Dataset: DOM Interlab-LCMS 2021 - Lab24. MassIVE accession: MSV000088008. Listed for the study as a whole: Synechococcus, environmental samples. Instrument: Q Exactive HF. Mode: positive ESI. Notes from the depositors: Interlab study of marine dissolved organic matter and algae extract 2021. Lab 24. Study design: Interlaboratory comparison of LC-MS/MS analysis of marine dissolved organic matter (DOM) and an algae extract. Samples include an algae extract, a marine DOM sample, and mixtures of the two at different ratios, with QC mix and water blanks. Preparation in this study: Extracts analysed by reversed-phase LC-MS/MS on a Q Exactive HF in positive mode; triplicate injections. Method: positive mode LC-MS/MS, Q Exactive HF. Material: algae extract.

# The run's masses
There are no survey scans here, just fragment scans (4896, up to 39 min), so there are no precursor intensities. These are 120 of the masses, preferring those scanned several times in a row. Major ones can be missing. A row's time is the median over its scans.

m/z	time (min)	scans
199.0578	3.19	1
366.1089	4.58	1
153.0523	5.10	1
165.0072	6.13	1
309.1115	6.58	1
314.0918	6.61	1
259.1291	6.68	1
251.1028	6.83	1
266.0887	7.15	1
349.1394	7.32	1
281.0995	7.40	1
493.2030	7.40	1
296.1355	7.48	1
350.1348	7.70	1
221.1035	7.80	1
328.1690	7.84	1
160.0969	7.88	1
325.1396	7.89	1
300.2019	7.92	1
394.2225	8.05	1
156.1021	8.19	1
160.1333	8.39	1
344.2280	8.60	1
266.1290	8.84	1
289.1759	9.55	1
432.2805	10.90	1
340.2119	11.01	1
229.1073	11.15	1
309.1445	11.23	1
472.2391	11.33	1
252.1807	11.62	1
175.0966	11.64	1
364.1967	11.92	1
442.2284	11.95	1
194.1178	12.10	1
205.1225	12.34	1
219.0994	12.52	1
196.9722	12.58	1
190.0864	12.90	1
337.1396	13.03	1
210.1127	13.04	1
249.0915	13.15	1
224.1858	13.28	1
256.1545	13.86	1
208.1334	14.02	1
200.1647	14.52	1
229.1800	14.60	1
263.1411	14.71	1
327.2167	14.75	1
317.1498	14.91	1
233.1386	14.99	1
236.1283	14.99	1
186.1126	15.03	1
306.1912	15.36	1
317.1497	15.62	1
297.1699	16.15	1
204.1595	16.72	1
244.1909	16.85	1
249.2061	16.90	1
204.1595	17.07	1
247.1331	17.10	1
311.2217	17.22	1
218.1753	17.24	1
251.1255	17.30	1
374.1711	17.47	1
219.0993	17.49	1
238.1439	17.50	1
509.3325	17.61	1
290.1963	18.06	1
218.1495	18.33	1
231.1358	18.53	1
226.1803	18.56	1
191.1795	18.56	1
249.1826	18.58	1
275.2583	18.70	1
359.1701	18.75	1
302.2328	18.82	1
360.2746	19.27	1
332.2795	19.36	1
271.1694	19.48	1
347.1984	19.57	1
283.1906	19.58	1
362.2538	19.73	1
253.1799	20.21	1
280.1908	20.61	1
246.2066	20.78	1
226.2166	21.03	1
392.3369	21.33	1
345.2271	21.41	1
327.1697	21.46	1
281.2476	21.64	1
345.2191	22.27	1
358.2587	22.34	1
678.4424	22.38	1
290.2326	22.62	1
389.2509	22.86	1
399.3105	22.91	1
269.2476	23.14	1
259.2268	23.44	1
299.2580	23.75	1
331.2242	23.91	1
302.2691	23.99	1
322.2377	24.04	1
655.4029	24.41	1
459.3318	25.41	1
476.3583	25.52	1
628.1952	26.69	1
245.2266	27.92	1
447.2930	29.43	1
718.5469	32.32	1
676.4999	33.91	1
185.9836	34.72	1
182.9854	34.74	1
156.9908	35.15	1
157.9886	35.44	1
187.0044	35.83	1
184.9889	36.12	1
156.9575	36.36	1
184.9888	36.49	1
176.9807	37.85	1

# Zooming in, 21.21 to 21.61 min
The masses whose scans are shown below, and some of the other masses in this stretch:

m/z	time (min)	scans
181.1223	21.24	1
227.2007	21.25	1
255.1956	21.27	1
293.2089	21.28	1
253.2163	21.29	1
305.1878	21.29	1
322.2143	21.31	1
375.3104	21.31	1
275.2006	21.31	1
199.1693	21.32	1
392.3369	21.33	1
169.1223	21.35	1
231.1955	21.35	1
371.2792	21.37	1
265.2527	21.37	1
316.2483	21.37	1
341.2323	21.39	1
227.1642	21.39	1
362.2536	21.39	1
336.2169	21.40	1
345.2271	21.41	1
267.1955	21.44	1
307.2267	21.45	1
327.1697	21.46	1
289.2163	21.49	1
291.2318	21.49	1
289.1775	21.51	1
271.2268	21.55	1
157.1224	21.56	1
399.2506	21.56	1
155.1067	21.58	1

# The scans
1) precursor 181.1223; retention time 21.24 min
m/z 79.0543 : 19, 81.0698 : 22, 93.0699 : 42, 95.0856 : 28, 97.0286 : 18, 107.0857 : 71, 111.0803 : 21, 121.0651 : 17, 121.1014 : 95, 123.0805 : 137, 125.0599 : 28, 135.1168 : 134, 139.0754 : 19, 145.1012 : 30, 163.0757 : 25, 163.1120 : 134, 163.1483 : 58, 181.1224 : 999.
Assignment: The ion is C11H17O2+.
Peak assignments: 79.0543: C6H7+ | 81.0698: C6H9+ | 93.0699: C7H9+ (loss of C4H8O2) | 95.0856: C7H11+ (loss of C4H6O2) | 97.0286: C5H5O2+ (loss of C6H12) | 107.0857: C8H11+ (loss of C3H6O2) | 111.0803: C7H11O+ (loss of C4H6O) | 121.0651: C8H9O+ (loss of C3H8O) | 123.0805: C8H11O+ (loss of C3H6O) | 125.0599: C7H9O2+ (loss of C4H8) | 135.1168: C10H15+ (loss of CH2O2) | 139.0754: C8H11O2+ (loss of C3H6) | 145.1012: C11H13+ (loss of 2 H2O) | 163.1120: C11H15O+ (loss of H2O) | 181.1224: C11H17O2+ precursor

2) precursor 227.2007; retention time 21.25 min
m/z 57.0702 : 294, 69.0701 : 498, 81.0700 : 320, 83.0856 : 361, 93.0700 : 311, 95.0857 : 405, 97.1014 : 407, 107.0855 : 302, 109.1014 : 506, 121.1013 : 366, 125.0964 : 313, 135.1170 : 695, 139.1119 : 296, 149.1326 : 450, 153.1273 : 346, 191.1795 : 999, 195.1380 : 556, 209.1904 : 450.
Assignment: C14H27O2+; most likely C14H26O2 as [M+H]+. No structure assigned.
Peak assignments: 57.0702: C4H9+ | 69.0701: C5H9+ | 81.0700: C6H9+ | 83.0856: C6H11+ | 93.0700: C7H9+ | 95.0857: C7H11+ | 97.1014: C7H13+ | 107.0855: C8H11+ | 109.1014: C8H13+ | 125.0964: C8H13O+ | 139.1119: C9H15O+ (loss of C5H12O) | 149.1326: C11H17+ | 153.1273: C10H17O+ (loss of C4H10O) | 191.1795: C14H23+ (loss of 2 H2O) | 209.1904: C14H25O+ (loss of H2O)

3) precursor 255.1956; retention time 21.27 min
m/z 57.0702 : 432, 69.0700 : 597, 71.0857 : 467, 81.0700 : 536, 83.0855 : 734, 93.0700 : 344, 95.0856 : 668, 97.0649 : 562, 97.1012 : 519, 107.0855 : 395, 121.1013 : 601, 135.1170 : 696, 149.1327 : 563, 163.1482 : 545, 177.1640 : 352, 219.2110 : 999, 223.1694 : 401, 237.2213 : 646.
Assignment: The ion is C15H27O3+.
Peak assignments: 57.0702: C4H9+ | 69.0700: C5H9+ | 71.0857: C5H11+ | 81.0700: C6H9+ | 83.0855: C6H11+ | 93.0700: C7H9+ | 95.0856: C7H11+ | 97.0649: C6H9O+ | 97.1012: C7H13+ | 107.0855: C8H11+ | 135.1170: C10H15+ | 149.1327: C11H17+ | 163.1482: C12H19+ (loss of C3H8O3) | 177.1640: C13H21+ (loss of C2H6O3) | 223.1694: C14H23O2+ (loss of CH4O)

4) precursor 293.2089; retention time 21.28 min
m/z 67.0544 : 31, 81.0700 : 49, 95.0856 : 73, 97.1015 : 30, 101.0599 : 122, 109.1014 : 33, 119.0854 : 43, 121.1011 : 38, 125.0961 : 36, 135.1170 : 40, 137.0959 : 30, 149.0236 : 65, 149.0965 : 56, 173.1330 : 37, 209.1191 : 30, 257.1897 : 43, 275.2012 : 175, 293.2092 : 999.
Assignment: C16H30NaO3+; most likely C16H30O3 as [M+Na]+. No structure assigned. Another ion of the same compound would help confirm this.
Peak assignments: 67.0544: C5H7+ | 81.0700: C6H9+ | 95.0856: C7H11+ | 97.1015: C7H13+ | 101.0599: C5H9O2+ | 109.1014: C8H13+ | 119.0854: C9H11+ | 125.0961: C8H13O+ | 135.1170: C10H15+ | 137.0959: C9H13O+ | 149.0965: C10H13O+ | 173.1330: C13H17+ | 293.2092: C16H30NaO3+ precursor

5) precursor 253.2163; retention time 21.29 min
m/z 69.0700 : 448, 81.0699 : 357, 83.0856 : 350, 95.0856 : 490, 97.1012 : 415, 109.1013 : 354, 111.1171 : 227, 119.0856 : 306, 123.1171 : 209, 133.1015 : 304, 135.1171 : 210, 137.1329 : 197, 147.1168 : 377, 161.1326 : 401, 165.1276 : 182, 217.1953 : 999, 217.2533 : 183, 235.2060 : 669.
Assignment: The ion is C16H29O2+.
Peak assignments: 69.0700: C5H9+ | 81.0699: C6H9+ | 83.0856: C6H11+ | 95.0856: C7H11+ | 97.1012: C7H13+ | 109.1013: C8H13+ | 111.1171: C8H15+ | 119.0856: C9H11+ | 123.1171: C9H15+ | 133.1015: C10H13+ | 135.1171: C10H15+ | 137.1329: C10H17+ | 165.1276: C11H17O+ (loss of C5H12O) | 217.1953: C16H25+ (loss of 2 H2O) | 235.2060: C16H27O+ (loss of H2O)

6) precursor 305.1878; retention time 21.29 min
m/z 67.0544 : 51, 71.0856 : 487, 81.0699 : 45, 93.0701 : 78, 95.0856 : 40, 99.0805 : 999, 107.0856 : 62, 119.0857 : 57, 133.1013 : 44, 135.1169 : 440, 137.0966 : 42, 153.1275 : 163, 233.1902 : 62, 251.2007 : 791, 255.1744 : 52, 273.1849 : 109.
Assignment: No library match. Formula: undetermined. Low-mass fragments fit 153.1275 C10H17O+, 135.1169 C10H15+, 119.0857 C9H11+, 107.0856 C8H11+, 99.0805 C6H11O+, 93.0701 C7H9+, 71.0856 C5H11+, 67.0544 C5H7+.

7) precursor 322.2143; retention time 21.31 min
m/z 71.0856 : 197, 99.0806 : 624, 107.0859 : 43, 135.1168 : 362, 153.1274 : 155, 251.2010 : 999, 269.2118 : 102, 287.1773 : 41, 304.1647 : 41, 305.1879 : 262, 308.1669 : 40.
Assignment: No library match. Formula candidates: C15H33NO4P+ 0.87. Assuming C15H33NO4P+: fragments: 305.1879 C15H30O4P+, 287.1773 C15H28O3P+, 153.1274 C10H17O+, 135.1168 C10H15+, 107.0859 C8H11+, 99.0806 C6H11O+, 71.0856 C5H11+. Losses from the precursor: NH3 to 305.1879.

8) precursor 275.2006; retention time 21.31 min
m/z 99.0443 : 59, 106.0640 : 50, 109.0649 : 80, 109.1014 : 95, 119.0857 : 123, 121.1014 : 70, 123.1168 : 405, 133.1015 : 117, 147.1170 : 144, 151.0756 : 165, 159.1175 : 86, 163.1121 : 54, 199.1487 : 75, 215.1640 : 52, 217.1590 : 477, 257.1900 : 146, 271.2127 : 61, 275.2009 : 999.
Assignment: The ion is C18H27O2+.
Peak assignments: 99.0443: C5H7O2+ | 109.0649: C7H9O+ | 109.1014: C8H13+ | 119.0857: C9H11+ | 123.1168: C9H15+ | 133.1015: C10H13+ | 147.1170: C11H15+ | 151.0756: C9H11O2+ | 159.1175: C12H15+ | 163.1121: C11H15O+ | 199.1487: C15H19+ (loss of C3H8O2) | 217.1590: C15H21O+ (loss of C3H6O) | 257.1900: C18H25O+ (loss of H2O) | 275.2009: C18H27O2+ precursor

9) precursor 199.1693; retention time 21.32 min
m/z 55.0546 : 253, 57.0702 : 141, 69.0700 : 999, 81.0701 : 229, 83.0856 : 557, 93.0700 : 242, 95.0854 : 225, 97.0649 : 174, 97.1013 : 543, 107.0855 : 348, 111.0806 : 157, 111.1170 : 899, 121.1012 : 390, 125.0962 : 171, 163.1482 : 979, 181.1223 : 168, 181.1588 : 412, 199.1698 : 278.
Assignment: C12H23O2+; most likely C12H22O2 as [M+H]+. No structure assigned.
Peak assignments: 55.0546: C4H7+ | 57.0702: C4H9+ | 69.0700: C5H9+ | 81.0701: C6H9+ | 83.0856: C6H11+ | 93.0700: C7H9+ | 95.0854: C7H11+ | 97.0649: C6H9O+ | 97.1013: C7H13+ | 107.0855: C8H11+ | 111.0806: C7H11O+ (loss of C5H12O) | 111.1170: C8H15+ (loss of C4H8O2) | 125.0962: C8H13O+ (loss of C4H10O) | 163.1482: C12H19+ (loss of 2 H2O) | 181.1588: C12H21O+ (loss of H2O) | 199.1698: C12H23O2+ precursor

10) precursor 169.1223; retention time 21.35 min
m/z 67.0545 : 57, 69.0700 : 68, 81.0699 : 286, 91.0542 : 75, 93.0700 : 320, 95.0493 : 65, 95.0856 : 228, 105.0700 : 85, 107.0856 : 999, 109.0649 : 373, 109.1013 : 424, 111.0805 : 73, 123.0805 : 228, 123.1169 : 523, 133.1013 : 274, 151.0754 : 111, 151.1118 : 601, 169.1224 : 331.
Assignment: The ion is C10H17O2+.
Peak assignments: 67.0545: C5H7+ | 69.0700: C5H9+ | 81.0699: C6H9+ (loss of C4H8O2) | 91.0542: C7H7+ | 93.0700: C7H9+ (loss of C3H8O2) | 95.0493: C6H7O+ (loss of C4H10O) | 95.0856: C7H11+ (loss of C3H6O2) | 105.0700: C8H9+ | 107.0856: C8H11+ (loss of C2H6O2) | 109.0649: C7H9O+ (loss of C3H8O) | 109.1013: C8H13+ (loss of C2H4O2) | 111.0805: C7H11O+ (loss of C3H6O) | 123.0805: C8H11O+ (loss of C2H6O) | 123.1169: C9H15+ (loss of CH2O2) | 133.1013: C10H13+ (loss of 2 H2O) | 151.1118: C10H15O+ (loss of H2O) | 169.1224: C10H17O2+ precursor

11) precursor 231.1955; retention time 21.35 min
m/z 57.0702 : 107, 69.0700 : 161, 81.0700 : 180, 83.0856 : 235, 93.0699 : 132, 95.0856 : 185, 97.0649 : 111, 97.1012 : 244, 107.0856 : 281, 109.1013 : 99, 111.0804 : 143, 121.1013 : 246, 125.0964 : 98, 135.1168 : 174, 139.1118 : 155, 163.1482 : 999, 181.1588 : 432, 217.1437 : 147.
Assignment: Level 3: related to the [M+H]+ ion of 12-Hydroxy lauric acid, O=C(O)CCCCCCCCCCCO, with +CH2 (+14.0157 Da). Formula C13H26O3, [M+H]+. Probably one more CH2 (methylated form or homolog); the site is not known. The scaffold is a hypothesis.
Peak assignments: 57.0702: C4H9+ | 69.0700: C5H9+ | 81.0700: C6H9+ | 83.0856: C6H11+ | 93.0699: C7H9+ | 95.0856: C7H11+ | 97.0649: C6H9O+ | 97.1012: C7H13+ | 107.0856: C8H11+ | 109.1013: C8H13+ | 111.0804: C7H11O+ | 125.0964: C8H13O+ | 135.1168: C10H15+ | 163.1482: C12H19+ | 181.1588: C12H21O+

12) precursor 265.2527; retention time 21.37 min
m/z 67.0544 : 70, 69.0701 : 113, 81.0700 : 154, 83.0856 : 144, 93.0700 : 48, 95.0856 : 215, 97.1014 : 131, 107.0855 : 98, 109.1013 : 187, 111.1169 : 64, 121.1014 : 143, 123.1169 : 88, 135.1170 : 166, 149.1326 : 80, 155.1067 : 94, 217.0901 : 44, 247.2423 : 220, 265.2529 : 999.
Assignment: The ion is C18H33O+.
Peak assignments: 67.0544: C5H7+ | 69.0701: C5H9+ | 81.0700: C6H9+ | 83.0856: C6H11+ | 93.0700: C7H9+ | 95.0856: C7H11+ | 97.1014: C7H13+ | 107.0855: C8H11+ | 109.1013: C8H13+ | 111.1169: C8H15+ | 123.1169: C9H15+ | 135.1170: C10H15+ | 149.1326: C11H17+ | 247.2423: C18H31+ (loss of H2O) | 265.2529: C18H33O+ precursor

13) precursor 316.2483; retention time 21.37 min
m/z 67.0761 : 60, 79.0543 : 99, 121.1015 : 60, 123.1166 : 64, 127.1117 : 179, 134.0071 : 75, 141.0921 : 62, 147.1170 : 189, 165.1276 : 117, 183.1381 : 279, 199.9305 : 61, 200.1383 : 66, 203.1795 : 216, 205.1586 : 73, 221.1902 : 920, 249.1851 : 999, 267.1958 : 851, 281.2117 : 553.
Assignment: The ion is C17H34NO4+.
Peak assignments: 79.0543: C6H7+ | 123.1166: C9H15+ | 127.1117: C8H15O+ | 141.0921: C8H13O2+ | 147.1170: C11H15+ | 165.1276: C11H17O+ | 183.1381: C11H19O2+ | 203.1795: C15H23+ | 205.1586: C14H21O+ | 221.1902: C15H25O+ | 249.1851: C16H25O2+ | 267.1958: C16H27O3+ | 281.2117: C17H29O3+ (loss of H2O + NH3)

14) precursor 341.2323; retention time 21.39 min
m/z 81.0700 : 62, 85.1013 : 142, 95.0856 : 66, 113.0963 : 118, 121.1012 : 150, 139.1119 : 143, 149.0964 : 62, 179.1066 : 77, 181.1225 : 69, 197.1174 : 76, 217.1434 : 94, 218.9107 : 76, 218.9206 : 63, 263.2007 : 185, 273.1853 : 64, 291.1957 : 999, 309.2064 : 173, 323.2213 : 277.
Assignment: The ion is C19H33O5+.
Peak assignments: 81.0700: C6H9+ | 85.1013: C6H13+ | 95.0856: C7H11+ | 113.0963: C7H13O+ | 139.1119: C9H15O+ | 149.0964: C10H13O+ | 179.1066: C11H15O2+ | 181.1225: C11H17O2+ | 197.1174: C11H17O3+ | 217.1434: C11H21O4+ | 263.2007: C17H27O2+ (loss of C2H6O3) | 273.1853: C18H25O2+ | 291.1957: C18H27O3+ | 309.2064: C18H29O4+ (loss of CH4O) | 323.2213: C19H31O4+ (loss of H2O)

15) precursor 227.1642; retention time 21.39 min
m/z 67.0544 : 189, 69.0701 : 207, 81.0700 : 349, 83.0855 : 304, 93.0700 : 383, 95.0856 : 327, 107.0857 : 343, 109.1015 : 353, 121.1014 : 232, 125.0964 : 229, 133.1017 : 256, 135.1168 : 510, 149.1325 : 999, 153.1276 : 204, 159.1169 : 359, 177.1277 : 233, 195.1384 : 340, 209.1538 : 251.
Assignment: C13H23O3+; most likely C13H22O3 as [M+H]+. No structure assigned.
Peak assignments: 67.0544: C5H7+ | 69.0701: C5H9+ | 81.0700: C6H9+ | 83.0855: C6H11+ | 93.0700: C7H9+ | 95.0856: C7H11+ | 107.0857: C8H11+ | 109.1015: C8H13+ | 125.0964: C8H13O+ | 133.1017: C10H13+ | 135.1168: C10H15+ (loss of C3H8O3) | 149.1325: C11H17+ (loss of C2H6O3) | 153.1276: C10H17O+ (loss of C3H6O2) | 159.1169: C12H15+ | 177.1277: C12H17O+ | 195.1384: C12H19O2+ (loss of CH4O) | 209.1538: C13H21O2+ (loss of H2O)

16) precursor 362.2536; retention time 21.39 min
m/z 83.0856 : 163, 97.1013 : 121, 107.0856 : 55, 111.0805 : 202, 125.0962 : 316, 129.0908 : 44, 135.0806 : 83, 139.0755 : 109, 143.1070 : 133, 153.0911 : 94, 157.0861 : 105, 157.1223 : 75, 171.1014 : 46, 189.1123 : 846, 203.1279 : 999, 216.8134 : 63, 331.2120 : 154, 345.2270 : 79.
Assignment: C18H36NO6+; most likely C18H32O6 as [M+NH4]+. No structure assigned.
Peak assignments: 83.0856: C6H11+ | 97.1013: C7H13+ | 107.0856: C8H11+ | 111.0805: C7H11O+ | 125.0962: C8H13O+ | 129.0908: C7H13O2+ | 135.0806: C9H11O+ | 139.0755: C8H11O2+ | 143.1070: C8H15O2+ | 153.0911: C9H13O2+ | 157.0861: C8H13O3+ | 157.1223: C9H17O2+ | 171.1014: C9H15O3+ | 189.1123: C9H17O4+ | 203.1279: C10H19O4+ | 331.2120: C17H31O6+ (loss of CH5N) | 345.2270: C18H33O6+ (loss of NH3)

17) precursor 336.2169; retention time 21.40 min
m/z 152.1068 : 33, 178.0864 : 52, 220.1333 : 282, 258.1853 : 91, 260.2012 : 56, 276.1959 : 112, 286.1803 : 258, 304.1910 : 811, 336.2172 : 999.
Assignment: The ion is C19H30NO4+.
Peak assignments: 152.1068: C9H14NO+ | 178.0864: C10H12NO2+ | 220.1333: C13H18NO2+ | 258.1853: C17H24NO+ (loss of C2H6O3) | 260.2012: C17H26NO+ (loss of C2H4O3) | 276.1959: C17H26NO2+ (loss of C2H4O2) | 286.1803: C18H24NO2+ | 304.1910: C18H26NO3+ (loss of CH4O) | 336.2172: C19H30NO4+ precursor

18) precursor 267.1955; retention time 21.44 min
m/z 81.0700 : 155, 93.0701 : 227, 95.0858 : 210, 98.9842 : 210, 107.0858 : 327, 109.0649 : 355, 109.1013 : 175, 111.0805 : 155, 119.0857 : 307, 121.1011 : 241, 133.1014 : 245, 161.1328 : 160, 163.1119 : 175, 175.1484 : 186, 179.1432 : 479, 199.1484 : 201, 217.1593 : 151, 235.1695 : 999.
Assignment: The ion is C16H27O3+.
Peak assignments: 81.0700: C6H9+ | 93.0701: C7H9+ | 95.0858: C7H11+ | 107.0858: C8H11+ | 109.0649: C7H9O+ | 109.1013: C8H13+ | 111.0805: C7H11O+ | 119.0857: C9H11+ | 133.1014: C10H13+ | 161.1328: C12H17+ | 163.1119: C11H15O+ | 175.1484: C13H19+ (loss of C3H8O3) | 179.1432: C12H19O+ (loss of C4H8O2) | 199.1484: C15H19+ | 217.1593: C15H21O+ | 235.1695: C15H23O2+ (loss of CH4O)

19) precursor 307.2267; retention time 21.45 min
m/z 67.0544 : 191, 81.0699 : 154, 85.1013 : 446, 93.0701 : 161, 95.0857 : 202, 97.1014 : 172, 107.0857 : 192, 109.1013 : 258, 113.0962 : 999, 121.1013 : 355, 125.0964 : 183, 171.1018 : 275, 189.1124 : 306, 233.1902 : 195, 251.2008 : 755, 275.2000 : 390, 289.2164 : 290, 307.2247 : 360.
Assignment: The ion is C19H31O3+.
Peak assignments: 67.0544: C5H7+ | 81.0699: C6H9+ | 85.1013: C6H13+ | 93.0701: C7H9+ | 95.0857: C7H11+ | 97.1014: C7H13+ | 107.0857: C8H11+ | 109.1013: C8H13+ | 113.0962: C7H13O+ | 125.0964: C8H13O+ | 171.1018: C9H15O3+ | 233.1902: C16H25O+ (loss of C3H6O2) | 251.2008: C16H27O2+ (loss of C3H4O) | 275.2000: C18H27O2+ (loss of CH4O) | 289.2164: C19H29O2+ (loss of H2O) | 307.2247: C19H31O3+ precursor

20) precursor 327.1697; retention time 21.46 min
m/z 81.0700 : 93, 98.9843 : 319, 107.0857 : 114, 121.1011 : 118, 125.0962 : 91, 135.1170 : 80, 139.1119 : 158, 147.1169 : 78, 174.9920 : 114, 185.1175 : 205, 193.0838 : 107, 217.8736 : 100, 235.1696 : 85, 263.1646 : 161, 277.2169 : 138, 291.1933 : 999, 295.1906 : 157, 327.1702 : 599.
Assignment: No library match. Formula: undetermined. Losses from the precursor: HCl to 291.1933. Low-mass fragments fit 147.1169 C11H15+, 139.1119 C9H15O+, 135.1170 C10H15+, 125.0962 C8H13O+, 107.0857 C8H11+, 81.0700 C6H9+.

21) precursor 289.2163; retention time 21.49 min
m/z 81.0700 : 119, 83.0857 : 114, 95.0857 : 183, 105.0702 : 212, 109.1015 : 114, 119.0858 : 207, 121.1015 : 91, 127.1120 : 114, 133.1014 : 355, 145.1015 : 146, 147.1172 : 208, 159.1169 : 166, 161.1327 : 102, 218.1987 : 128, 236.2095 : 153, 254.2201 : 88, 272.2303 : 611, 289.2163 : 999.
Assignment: The ion is C19H29O2+.
Peak assignments: 81.0700: C6H9+ | 83.0857: C6H11+ | 95.0857: C7H11+ | 105.0702: C8H9+ | 109.1015: C8H13+ | 119.0858: C9H11+ | 127.1120: C8H15O+ | 133.1014: C10H13+ | 145.1015: C11H13+ | 147.1172: C11H15+ | 159.1169: C12H15+ | 161.1327: C12H17+ | 289.2163: C19H29O2+ precursor

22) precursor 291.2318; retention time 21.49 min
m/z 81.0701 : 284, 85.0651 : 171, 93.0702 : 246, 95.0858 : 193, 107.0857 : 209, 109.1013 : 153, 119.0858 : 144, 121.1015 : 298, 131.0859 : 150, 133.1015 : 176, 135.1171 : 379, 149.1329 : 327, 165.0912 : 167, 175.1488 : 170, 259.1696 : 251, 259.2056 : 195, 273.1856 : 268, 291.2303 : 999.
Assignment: The ion is C19H31O2+.
Peak assignments: 81.0701: C6H9+ | 85.0651: C5H9O+ | 93.0702: C7H9+ | 95.0858: C7H11+ | 107.0857: C8H11+ | 109.1013: C8H13+ | 119.0858: C9H11+ | 131.0859: C10H11+ | 133.1015: C10H13+ | 135.1171: C10H15+ | 149.1329: C11H17+ | 165.0912: C10H13O2+ | 175.1488: C13H19+ | 259.2056: C18H27O+ (loss of CH4O) | 291.2303: C19H31O2+ precursor

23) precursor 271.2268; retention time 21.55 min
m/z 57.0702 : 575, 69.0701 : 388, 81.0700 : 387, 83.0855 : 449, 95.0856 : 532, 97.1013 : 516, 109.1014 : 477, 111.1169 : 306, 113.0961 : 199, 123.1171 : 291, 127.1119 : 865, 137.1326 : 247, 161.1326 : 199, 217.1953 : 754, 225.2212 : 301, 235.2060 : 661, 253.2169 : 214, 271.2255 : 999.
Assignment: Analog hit: 12-Hydroxy lauric acid | O=C(O)CCCCCCCCCCCO | [M+H]+ | delta +54.0470 | +C4H6. That gives C16H30O3 ([M+H]+). The link is tentative.
Peak assignments: 57.0702: C4H9+ | 69.0701: C5H9+ | 81.0700: C6H9+ | 83.0855: C6H11+ | 95.0856: C7H11+ | 97.1013: C7H13+ | 109.1014: C8H13+ | 111.1169: C8H15+ | 113.0961: C7H13O+ | 123.1171: C9H15+ | 127.1119: C8H15O+ | 137.1326: C10H17+ | 217.1953: C16H25+ (loss of 3 H2O) | 235.2060: C16H27O+ (loss of 2 H2O) | 253.2169: C16H29O2+ (loss of H2O) | 271.2255: C16H31O3+ precursor

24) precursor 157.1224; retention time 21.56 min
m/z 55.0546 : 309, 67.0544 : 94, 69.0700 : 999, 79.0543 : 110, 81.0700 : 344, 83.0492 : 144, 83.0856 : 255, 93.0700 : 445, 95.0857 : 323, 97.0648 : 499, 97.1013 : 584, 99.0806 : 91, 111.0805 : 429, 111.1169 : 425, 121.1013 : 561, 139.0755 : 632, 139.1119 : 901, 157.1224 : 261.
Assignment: C9H17O2+; most likely C9H16O2 as [M+H]+. No structure assigned.
Peak assignments: 55.0546: C4H7+ | 67.0544: C5H7+ (loss of C4H10O2) | 69.0700: C5H9+ (loss of C4H8O2) | 79.0543: C6H7+ | 81.0700: C6H9+ (loss of C3H8O2) | 83.0492: C5H7O+ (loss of C4H10O) | 83.0856: C6H11+ (loss of C3H6O2) | 93.0700: C7H9+ | 95.0857: C7H11+ (loss of C2H6O2) | 97.0648: C6H9O+ (loss of C3H8O) | 97.1013: C7H13+ (loss of C2H4O2) | 99.0806: C6H11O+ (loss of C3H6O) | 111.0805: C7H11O+ (loss of C2H6O) | 111.1169: C8H15+ (loss of CH2O2) | 139.1119: C9H15O+ (loss of H2O) | 157.1224: C9H17O2+ precursor
Possible structures for C9H16O2 [M+H]+ (probability): Hept-trans-2-en-1-yl acetate, CCCCC=CCOC(C)=O (3%) | hex-2-en-1-yl propanoate, CCCC=CCOC(=O)CC (3%) | Delta-nonalactone, CCCCC1CCCC(=O)O1 (3%) | Allyl hexanoate, C=CCOC(=O)CCCCC (3%) | none of these (88%)

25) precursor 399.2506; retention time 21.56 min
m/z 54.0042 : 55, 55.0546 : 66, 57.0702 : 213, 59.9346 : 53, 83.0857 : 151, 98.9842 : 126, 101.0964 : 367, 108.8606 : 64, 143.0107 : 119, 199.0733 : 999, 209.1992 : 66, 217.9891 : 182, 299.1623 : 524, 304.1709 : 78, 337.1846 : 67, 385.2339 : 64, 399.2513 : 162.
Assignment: C18H39O7P, seen as [M+H]+; assigned to Tri(butoxyethyl)phosphate, CCCCOCCOP(=O)(OCCOCCCC)OCCOCCCC.
Peak assignments: 55.0546: C4H7+ | 57.0702: C4H9+ (piece *CCCC) | 83.0857: C6H11+ | 98.9842: H4O4P+ | 101.0964: C6H13O+ (piece *CCOCCCC) | 143.0107: C2H8O5P+ | 199.0733: C6H16O5P+ | 299.1623: C12H28O6P+ (piece *OP(=O)(OCCOCCCC)OCCOCCCC) | 399.2513: C18H40O7P+ precursor
Possible structures for C18H39O7P [M+H]+ (probability): Tri(butoxyethyl)phosphate, CCCCOCCOP(=O)(OCCOCCCC)OCCOCCCC (94%) | none of these (6%)

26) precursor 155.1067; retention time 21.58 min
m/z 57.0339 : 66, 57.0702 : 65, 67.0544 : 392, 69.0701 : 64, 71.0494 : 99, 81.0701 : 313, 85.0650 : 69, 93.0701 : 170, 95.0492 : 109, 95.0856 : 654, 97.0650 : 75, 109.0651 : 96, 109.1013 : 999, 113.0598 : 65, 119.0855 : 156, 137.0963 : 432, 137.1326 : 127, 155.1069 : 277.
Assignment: The ion is C9H15O2+.
Peak assignments: 57.0339: C3H5O+ (loss of C6H10O) | 57.0702: C4H9+ (loss of C5H6O2) | 67.0544: C5H7+ (loss of C4H8O2) | 69.0701: C5H9+ (loss of C4H6O2) | 71.0494: C4H7O+ (loss of C5H8O) | 81.0701: C6H9+ (loss of C3H6O2) | 85.0650: C5H9O+ (loss of C4H6O) | 93.0701: C7H9+ (loss of C2H6O2) | 95.0492: C6H7O+ (loss of C3H8O) | 95.0856: C7H11+ (loss of C2H4O2) | 97.0650: C6H9O+ (loss of C3H6O) | 109.0651: C7H9O+ (loss of C2H6O) | 109.1013: C8H13+ (loss of CH2O2) | 113.0598: C6H9O2+ (loss of C3H6) | 119.0855: C9H11+ (loss of 2 H2O) | 137.0963: C9H13O+ (loss of H2O) | 155.1069: C9H15O2+ precursor

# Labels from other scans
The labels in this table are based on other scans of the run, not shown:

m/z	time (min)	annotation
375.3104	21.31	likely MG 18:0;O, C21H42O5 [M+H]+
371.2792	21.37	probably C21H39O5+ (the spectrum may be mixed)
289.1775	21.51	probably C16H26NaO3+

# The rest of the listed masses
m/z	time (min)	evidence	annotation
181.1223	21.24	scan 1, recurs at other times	C11H17O2+ (perhaps background, or a peak's tail)
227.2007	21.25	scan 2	probably C14H26O2 [M+H]+
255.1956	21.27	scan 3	C15H27O3+
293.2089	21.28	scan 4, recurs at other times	probably C16H30O3 [M+Na]+ (perhaps background, or a peak's tail)
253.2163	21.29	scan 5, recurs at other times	C16H29O2+ (perhaps background, or a peak's tail)
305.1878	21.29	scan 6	unknown
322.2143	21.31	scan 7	unknown
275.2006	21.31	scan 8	C18H27O2+
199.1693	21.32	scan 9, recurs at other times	probably C12H22O2 [M+H]+ (perhaps background, or a peak's tail)
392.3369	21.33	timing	probably [M+NH4]+ of the molecule that gives 375.3104 (likely MG 18:0;O)
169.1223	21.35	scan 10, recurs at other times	C10H17O2+ (perhaps background, or a peak's tail)
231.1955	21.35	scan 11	probably C13H26O3 [M+H]+
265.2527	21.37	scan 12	C18H33O+
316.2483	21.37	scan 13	C17H34NO4+
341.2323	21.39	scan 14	C19H33O5+
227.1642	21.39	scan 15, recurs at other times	probably C13H22O3 [M+H]+ (perhaps background, or a peak's tail)
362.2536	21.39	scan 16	probably C18H32O6 [M+NH4]+
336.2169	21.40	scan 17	C19H30NO4+
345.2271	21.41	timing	probably [M+H]+ of the molecule that gives 362.2536 (C18H32O6)
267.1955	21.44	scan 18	C16H27O3+
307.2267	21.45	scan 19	C19H31O3+
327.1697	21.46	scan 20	unknown
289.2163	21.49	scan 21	C19H29O2+
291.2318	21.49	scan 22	C19H31O2+
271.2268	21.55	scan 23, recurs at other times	probably C16H30O3 [M+H]+ (perhaps background, or a peak's tail)
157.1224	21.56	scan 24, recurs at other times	probably C9H16O2 [M+H]+ (perhaps background, or a peak's tail)
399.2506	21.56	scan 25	Tri(butoxyethyl)phosphate, C18H39O7P [M+H]+, usually a lab contaminant
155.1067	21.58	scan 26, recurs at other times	C9H15O2+ (perhaps background, or a peak's tail)

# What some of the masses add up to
- At 21.31 min, 2 masses probably come from one molecule, likely MG 18:0;O (C21H42O5): 375.3104 [M+H]+ and 392.3369 [M+NH4]+.
- At 21.39 min, 2 masses probably come from one molecule, C18H32O6: 362.2536 [M+NH4]+ and 345.2271 [M+H]+.